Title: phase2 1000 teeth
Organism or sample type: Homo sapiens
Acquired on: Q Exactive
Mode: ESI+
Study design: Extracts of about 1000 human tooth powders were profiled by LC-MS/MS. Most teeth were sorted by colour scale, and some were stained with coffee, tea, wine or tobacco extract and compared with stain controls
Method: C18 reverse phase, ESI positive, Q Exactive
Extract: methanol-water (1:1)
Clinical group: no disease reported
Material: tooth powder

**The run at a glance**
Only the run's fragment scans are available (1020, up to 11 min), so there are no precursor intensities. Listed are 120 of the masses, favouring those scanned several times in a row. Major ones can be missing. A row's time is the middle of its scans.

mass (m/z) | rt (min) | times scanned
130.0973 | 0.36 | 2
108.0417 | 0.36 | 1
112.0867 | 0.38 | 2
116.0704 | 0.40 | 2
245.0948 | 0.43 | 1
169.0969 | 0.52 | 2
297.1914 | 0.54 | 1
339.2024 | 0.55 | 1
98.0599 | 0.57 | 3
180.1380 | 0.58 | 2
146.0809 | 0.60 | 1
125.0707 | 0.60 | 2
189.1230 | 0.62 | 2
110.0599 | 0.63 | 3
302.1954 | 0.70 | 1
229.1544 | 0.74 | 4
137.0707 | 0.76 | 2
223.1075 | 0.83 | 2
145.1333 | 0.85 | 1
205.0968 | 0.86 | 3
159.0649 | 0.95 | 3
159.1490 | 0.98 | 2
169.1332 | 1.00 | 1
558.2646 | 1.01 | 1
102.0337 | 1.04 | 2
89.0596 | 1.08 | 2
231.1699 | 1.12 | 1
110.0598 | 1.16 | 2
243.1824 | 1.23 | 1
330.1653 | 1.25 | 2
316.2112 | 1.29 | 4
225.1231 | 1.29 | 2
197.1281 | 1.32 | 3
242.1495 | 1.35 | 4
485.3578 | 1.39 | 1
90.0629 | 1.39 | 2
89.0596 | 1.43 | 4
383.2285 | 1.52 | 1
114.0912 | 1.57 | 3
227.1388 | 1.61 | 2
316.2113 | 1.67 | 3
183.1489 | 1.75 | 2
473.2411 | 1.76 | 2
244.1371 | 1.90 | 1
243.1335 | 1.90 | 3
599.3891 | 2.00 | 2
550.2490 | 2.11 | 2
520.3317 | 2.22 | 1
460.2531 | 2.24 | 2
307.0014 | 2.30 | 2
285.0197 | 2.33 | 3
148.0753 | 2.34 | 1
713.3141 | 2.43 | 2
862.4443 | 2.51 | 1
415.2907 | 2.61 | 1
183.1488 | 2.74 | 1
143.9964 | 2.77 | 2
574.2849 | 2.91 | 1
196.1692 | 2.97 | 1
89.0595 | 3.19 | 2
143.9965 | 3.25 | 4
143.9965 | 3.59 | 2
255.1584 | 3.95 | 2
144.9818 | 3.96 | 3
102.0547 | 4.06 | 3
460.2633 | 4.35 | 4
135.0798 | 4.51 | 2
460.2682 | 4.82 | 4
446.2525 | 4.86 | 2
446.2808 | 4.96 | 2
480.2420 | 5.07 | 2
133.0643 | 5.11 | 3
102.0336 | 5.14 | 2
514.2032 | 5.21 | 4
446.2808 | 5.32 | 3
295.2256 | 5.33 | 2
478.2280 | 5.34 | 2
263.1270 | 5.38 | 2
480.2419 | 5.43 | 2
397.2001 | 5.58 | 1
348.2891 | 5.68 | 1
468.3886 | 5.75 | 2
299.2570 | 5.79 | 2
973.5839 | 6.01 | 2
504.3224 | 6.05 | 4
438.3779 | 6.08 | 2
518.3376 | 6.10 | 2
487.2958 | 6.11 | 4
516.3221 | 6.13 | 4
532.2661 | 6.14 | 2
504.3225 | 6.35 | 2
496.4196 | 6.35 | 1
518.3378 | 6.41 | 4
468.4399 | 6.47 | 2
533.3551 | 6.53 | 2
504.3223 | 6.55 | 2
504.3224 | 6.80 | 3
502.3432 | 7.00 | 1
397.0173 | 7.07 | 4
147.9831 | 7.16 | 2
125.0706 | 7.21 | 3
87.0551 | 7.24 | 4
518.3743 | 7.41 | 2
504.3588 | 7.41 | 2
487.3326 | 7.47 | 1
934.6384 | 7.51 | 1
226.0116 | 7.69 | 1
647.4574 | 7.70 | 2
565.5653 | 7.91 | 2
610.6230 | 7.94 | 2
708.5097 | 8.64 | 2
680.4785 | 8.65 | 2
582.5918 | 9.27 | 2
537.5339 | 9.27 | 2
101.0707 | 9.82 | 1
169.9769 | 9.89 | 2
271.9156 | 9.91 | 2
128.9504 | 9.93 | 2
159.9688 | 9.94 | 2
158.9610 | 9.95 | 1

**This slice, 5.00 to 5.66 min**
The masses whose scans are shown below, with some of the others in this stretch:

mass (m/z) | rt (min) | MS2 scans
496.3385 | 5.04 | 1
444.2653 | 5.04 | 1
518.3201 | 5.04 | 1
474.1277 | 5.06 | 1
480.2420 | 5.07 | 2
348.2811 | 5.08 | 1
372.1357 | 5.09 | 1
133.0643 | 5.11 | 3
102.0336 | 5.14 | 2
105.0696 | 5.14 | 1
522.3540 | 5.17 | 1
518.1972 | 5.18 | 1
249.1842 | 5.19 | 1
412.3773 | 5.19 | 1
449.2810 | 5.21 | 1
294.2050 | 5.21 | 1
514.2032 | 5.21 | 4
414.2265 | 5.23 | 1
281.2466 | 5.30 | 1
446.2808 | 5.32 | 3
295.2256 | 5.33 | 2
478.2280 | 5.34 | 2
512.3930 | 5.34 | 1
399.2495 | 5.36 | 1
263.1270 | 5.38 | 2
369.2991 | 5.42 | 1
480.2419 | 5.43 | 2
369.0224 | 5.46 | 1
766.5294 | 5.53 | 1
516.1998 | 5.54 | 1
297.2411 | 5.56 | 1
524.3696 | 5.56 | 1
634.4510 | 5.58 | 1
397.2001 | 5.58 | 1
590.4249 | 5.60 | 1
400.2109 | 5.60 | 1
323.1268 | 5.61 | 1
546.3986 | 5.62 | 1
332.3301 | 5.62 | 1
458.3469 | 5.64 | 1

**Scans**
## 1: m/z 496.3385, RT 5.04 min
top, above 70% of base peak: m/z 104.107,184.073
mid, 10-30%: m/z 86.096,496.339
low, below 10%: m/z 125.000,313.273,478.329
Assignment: Fragments are those of a lysophosphatidylcholine. Mass fits LPC 16:0, C24H50NO7P, as [M+H]+.
Peak assignments:
  496.339 precursor
  478.329 C24H49NO6P+ loss of H2O
  184.073 C5H15NO4P+
  125.000 C2H6O4P+
  104.107 C5H14NO+
  86.096 C5H12N+

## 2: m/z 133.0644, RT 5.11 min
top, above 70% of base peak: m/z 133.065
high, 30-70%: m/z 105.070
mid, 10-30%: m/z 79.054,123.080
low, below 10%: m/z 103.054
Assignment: Ion formula C9H9O+; adduct and structure open. Estimated probability 1.00. Likely class: Benzene and substituted derivatives.
Peak assignments:
  133.065 precursor
  105.070 C8H9+ loss of CO
  103.054 C8H7+ loss of CH2O
  79.054 C6H7+ loss of C3H2O

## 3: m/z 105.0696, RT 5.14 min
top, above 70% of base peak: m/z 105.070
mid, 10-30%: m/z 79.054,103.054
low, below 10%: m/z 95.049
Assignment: Ion formula C8H9+; adduct and structure open. Estimated probability 1.00.
Peak assignments:
  105.070 precursor
  79.054 C6H7+ loss of C2H2

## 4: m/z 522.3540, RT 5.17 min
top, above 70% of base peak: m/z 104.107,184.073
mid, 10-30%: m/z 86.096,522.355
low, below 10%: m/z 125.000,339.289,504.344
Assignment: LPC 18:1, C26H52NO7P, [M+H]+; lysophosphatidylcholine by its class-specific fragments.
Peak assignments:
  522.355 precursor
  504.344 C26H51NO6P+ loss of H2O
  184.073 C5H15NO4P+
  125.000 C2H6O4P+
  104.107 C5H14NO+
  86.096 C5H12N+

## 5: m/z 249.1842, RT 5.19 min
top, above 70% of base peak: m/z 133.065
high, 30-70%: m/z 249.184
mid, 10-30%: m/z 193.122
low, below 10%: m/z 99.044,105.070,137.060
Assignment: Ion formula C16H25O2+; adduct and structure open. Estimated probability 1.00.
Peak assignments:
  249.184 precursor
  193.122 C12H17O2+ loss of C4H8
  137.060 C8H9O2+
  133.065 C9H9O+

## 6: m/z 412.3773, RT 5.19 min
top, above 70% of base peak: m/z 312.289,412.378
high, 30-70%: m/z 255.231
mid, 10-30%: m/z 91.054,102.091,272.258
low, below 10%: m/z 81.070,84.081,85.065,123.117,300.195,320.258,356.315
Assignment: Ion C25H50NO3+, likely [M+H]+ of C25H49NO3; structure open. Estimated probability 0.90. Likely class: Fatty Acyls.
Peak assignments:
  412.378 precursor
  312.289 C19H38NO2+
  272.258 C16H34NO2+
  255.231 C16H31O2+
  123.117 C9H15+
  102.091 C5H12NO+
  91.054 C7H7+
  85.065 C5H9O+
Chance of each structure for C25H49NO3 [M+H]+:
  CCCCCCCCCCCCCC(=O)OCCN1C(C)(C)CC(O)CC1(C)C (in silico) (0.18)
  other (0.82)

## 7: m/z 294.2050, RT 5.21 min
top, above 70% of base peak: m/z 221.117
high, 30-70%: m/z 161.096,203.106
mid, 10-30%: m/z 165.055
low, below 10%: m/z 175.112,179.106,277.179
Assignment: Ion formula C17H28NO3+; adduct and structure open. Estimated probability 1.00. Likely class: Benzene and substituted derivatives.
Peak assignments:
  277.179 C17H25O3+ loss of NH3
  221.117 C13H17O3+ loss of C4H11N
  179.106 C11H15O2+
  175.112 C12H15O+
  165.055 C9H9O3+
  161.096 C11H13O+

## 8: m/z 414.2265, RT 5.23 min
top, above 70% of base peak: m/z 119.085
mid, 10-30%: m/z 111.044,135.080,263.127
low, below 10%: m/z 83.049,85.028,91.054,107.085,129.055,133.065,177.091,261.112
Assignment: Ion formula C24H32NO5+; adduct and structure open. Estimated probability 0.96.
Peak assignments:
  263.127 C15H19O4+
  135.080 C9H11O+
  133.065 C9H9O+
  119.085 C9H11+
  111.044 C6H7O2+
  107.085 C8H11+
  83.049 C5H7O+

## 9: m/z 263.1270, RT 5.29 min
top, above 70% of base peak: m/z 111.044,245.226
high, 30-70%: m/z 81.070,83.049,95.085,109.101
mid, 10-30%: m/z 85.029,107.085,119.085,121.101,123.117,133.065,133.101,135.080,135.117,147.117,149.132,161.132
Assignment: Ion formula C15H19O4+; adduct and structure open. Estimated probability 0.98.
Peak assignments:
  161.132 C12H17+
  149.132 C11H17+
  147.117 C11H15+
  135.117 C10H15+
  135.080 C9H11O+
  133.101 C10H13+
  133.065 C9H9O+
  123.117 C9H15+
  121.101 C9H13+
  119.085 C9H11+
  111.044 C6H7O2+
  109.101 C8H13+
  107.085 C8H11+
  95.085 C7H11+
  85.029 C4H5O2+
  83.049 C5H7O+
  81.070 C6H9+

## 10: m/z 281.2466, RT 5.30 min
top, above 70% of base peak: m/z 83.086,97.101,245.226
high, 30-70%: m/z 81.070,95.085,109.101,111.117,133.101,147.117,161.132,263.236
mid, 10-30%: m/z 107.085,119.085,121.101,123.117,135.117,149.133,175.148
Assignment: Ion formula C18H33O2+; adduct and structure open. Estimated probability 1.00. Likely class: Fatty Acyls.
Peak assignments:
  263.236 C18H31O+ loss of H2O
  245.226 C18H29+ loss of 2 H2O
  149.133 C11H17+
  147.117 C11H15+
  135.117 C10H15+
  133.101 C10H13+
  123.117 C9H15+
  121.101 C9H13+
  119.085 C9H11+
  111.117 C8H15+
  109.101 C8H13+
  107.085 C8H11+
  97.101 C7H13+
  95.085 C7H11+
  83.086 C6H11+
  81.070 C6H9+

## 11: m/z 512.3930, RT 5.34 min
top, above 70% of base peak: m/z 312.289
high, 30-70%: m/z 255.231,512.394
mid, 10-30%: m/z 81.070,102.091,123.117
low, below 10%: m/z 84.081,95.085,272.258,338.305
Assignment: Best ion formula, uncertain: C29H54NO6+. Estimated probability 0.77.
Peak assignments:
  512.394 precursor
  312.289 C19H38NO2+
  255.231 C16H31O2+
  123.117 C9H15+
  102.091 C5H12NO+
  84.081 C5H10N+
  81.070 C6H9+

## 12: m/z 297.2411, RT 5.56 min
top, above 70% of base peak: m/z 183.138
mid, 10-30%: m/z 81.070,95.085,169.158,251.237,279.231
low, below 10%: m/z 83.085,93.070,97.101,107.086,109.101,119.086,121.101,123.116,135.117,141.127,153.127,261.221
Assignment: Ion formula C18H33O3+; adduct and structure open. Estimated probability 0.99.
Peak assignments:
  279.231 C18H31O2+ loss of H2O
  251.237 C17H31O+ loss of CH2O2
  183.138 C11H19O2+
  169.158 C11H21O+
  141.127 C9H17O+
  135.117 C10H15+
  123.116 C9H15+
  121.101 C9H13+
  119.086 C9H11+
  109.101 C8H13+
  95.085 C7H11+
  93.070 C7H9+
  81.070 C6H9+

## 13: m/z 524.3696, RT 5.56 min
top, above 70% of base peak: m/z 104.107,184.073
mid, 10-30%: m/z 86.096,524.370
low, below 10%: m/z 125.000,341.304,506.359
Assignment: lysophosphatidylcholine; LPC 18:0; C26H54NO7P; [M+H]+.
Peak assignments:
  524.370 precursor
  506.359 C26H53NO6P+ loss of H2O
  184.073 C5H15NO4P+
  125.000 C2H6O4P+
  104.107 C5H14NO+
  86.096 C5H12N+

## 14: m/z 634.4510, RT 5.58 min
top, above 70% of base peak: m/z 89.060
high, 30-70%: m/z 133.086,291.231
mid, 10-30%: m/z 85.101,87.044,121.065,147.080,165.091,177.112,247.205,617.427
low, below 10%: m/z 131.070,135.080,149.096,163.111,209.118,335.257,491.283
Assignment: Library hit: Nonoxynol-9; C33H60O10; [M+NH4]+; CCCCCCCCCc1ccc(OCCOCCOCCOCCOCCOCCOCCOCCOCCO)cc1. (Benzenoids > Phenol ethers).
Peak assignments:
  617.427 C33H61O10+ loss of NH3
  491.283 C24H43O10+ (piece *c1ccc(OCCOCCOCCOCCOCCOCCOCCOCCOCCO)cc1)
  335.257 C21H35O3+ (piece *CCOCCOCCOc1ccc(CCCCCCCCC)cc1)
  291.231 C19H31O2+ (piece *CCOCCOc1ccc(CCCCCCCCC)cc1)
  247.205 C17H27O+ (piece *CCOc1ccc(CCCCCCCCC)cc1)
  209.118 C12H17O3+
  177.112 C8H17O4+ (piece *CCOCCOCCOCCO)
  165.091 C10H13O2+
  163.111 C11H15O+
  149.096 C10H13O+
  147.080 C10H11O+
  135.080 C9H11O+
  133.086 C6H13O3+ (piece *CCOCCOCCO)
  131.070 C6H11O3+
  121.065 C8H9O+
  89.060 C4H9O2+ (piece *CCOCCO)
  87.044 C4H7O2+
  85.101 C6H13+ (piece *CCCCCC)

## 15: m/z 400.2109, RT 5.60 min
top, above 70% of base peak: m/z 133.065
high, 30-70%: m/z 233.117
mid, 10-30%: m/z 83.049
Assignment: Ion C23H30NO5+, likely [M+NH4]+ of C23H26O5; structure open. Estimated probability 0.95. Likely class: Benzene and substituted derivatives.
Peak assignments:
  233.117 C14H17O3+
  133.065 C9H9O+
  83.049 C5H7O+

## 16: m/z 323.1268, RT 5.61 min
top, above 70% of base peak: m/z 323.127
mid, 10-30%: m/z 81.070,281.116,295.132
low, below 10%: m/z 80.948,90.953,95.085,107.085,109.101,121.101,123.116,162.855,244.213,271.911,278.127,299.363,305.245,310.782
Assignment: Ion formula C20H19O4+; adduct and structure open. Estimated probability 0.99.
Peak assignments:
  323.127 precursor
  295.132 C19H19O3+ loss of CO
  281.116 C18H17O3+ loss of C2H2O
  121.101 C9H13+
  109.101 C8H13+
  107.085 C8H11+
  95.085 C7H11+
  81.070 C6H9+
Chance of each structure for C20H20O5 [M+H-H2O]+:
  Cc1c(CCC(=O)O)c(=O)oc2c(C)c3oc4c(c3cc12)CCCC4 (0.16)
  other (0.84)

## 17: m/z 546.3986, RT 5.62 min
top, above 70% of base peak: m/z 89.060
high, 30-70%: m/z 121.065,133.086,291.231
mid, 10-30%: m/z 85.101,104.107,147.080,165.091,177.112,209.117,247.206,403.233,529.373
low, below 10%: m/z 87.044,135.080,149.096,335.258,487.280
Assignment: Ion formula C29H56NO8+; adduct and structure open. Estimated probability 1.00. Likely class: Benzene and substituted derivatives.
Peak assignments:
  529.373 C29H53O8+ loss of NH3
  403.233 C20H35O8+
  291.231 C19H31O2+
  247.206 C17H27O+
  209.117 C12H17O3+
  165.091 C10H13O2+
  149.096 C10H13O+
  147.080 C10H11O+
  135.080 C9H11O+
  121.065 C8H9O+
  87.044 C4H7O2+
  85.101 C6H13+

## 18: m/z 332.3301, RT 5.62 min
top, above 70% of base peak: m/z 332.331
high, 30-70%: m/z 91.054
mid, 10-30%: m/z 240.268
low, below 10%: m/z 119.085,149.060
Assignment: Benzyl-dimethyl-tetradecylammonium, CCCCCCCCCCCCCC[N+](C)(C)Cc1ccccc1 or a close isomer (C23H42N, [M]+). Estimated probability 0.99. Likely class: Benzene and substituted derivatives.
Peak assignments:
  332.331 precursor
  240.268 C16H34N+ loss of C7H8
  119.085 C9H11+
  91.054 C7H7+

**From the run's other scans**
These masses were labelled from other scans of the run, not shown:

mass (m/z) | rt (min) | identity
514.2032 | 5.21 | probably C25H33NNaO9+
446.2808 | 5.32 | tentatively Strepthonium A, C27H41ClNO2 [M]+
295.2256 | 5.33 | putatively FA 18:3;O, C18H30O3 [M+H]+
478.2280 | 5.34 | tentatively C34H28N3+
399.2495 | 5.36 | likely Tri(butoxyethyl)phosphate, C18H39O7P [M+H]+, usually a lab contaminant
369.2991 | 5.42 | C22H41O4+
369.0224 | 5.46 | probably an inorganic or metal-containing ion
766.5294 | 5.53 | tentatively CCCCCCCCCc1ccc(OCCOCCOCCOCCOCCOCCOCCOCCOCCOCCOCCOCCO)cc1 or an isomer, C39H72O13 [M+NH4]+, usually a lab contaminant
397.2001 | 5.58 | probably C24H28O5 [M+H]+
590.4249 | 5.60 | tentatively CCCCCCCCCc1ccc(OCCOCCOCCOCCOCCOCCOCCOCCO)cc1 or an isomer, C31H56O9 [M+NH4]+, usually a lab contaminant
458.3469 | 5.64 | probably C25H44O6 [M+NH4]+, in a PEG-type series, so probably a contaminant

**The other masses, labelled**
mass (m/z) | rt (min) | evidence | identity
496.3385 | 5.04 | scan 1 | LPC 16:0, C24H50NO7P [M+H]+
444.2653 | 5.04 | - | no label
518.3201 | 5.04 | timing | probably [M+Na]+ of the molecule that gives 496.3385 (LPC 16:0)
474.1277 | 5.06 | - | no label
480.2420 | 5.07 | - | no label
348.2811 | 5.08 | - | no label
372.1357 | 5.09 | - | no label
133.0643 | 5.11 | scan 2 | C9H9O+
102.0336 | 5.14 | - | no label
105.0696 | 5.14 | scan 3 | C8H9+
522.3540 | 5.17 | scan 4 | LPC 18:1, C26H52NO7P [M+H]+
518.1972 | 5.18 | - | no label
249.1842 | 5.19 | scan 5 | C16H25O2+
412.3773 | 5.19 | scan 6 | probably C25H49NO3 [M+H]+
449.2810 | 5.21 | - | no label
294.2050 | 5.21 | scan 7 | C17H28NO3+
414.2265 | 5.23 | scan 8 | C24H32NO5+
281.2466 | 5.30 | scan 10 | C18H33O2+
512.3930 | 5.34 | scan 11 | tentatively C29H54NO6+
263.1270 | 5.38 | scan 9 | C15H19O4+
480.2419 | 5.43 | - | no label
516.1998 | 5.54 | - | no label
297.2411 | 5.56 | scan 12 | C18H33O3+
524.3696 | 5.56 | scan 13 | LPC 18:0, C26H54NO7P [M+H]+
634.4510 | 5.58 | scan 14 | putatively Nonoxynol-9, C33H60O10 [M+NH4]+, usually a lab contaminant
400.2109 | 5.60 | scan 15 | probably C23H26O5 [M+NH4]+
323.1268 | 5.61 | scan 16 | C20H19O4+
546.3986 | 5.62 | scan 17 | C29H56NO8+, in a PEG-type series, so probably a contaminant
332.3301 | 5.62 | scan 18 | Benzyl-dimethyl-tetradecylammonium or an isomer, C23H42N [M]+, usually a lab contaminant

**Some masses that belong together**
- At 5.04 min, 2 masses probably come from one molecule, LPC 16:0 (C24H50NO7P): 496.3385 [M+H]+ and 518.3201 [M+Na]+.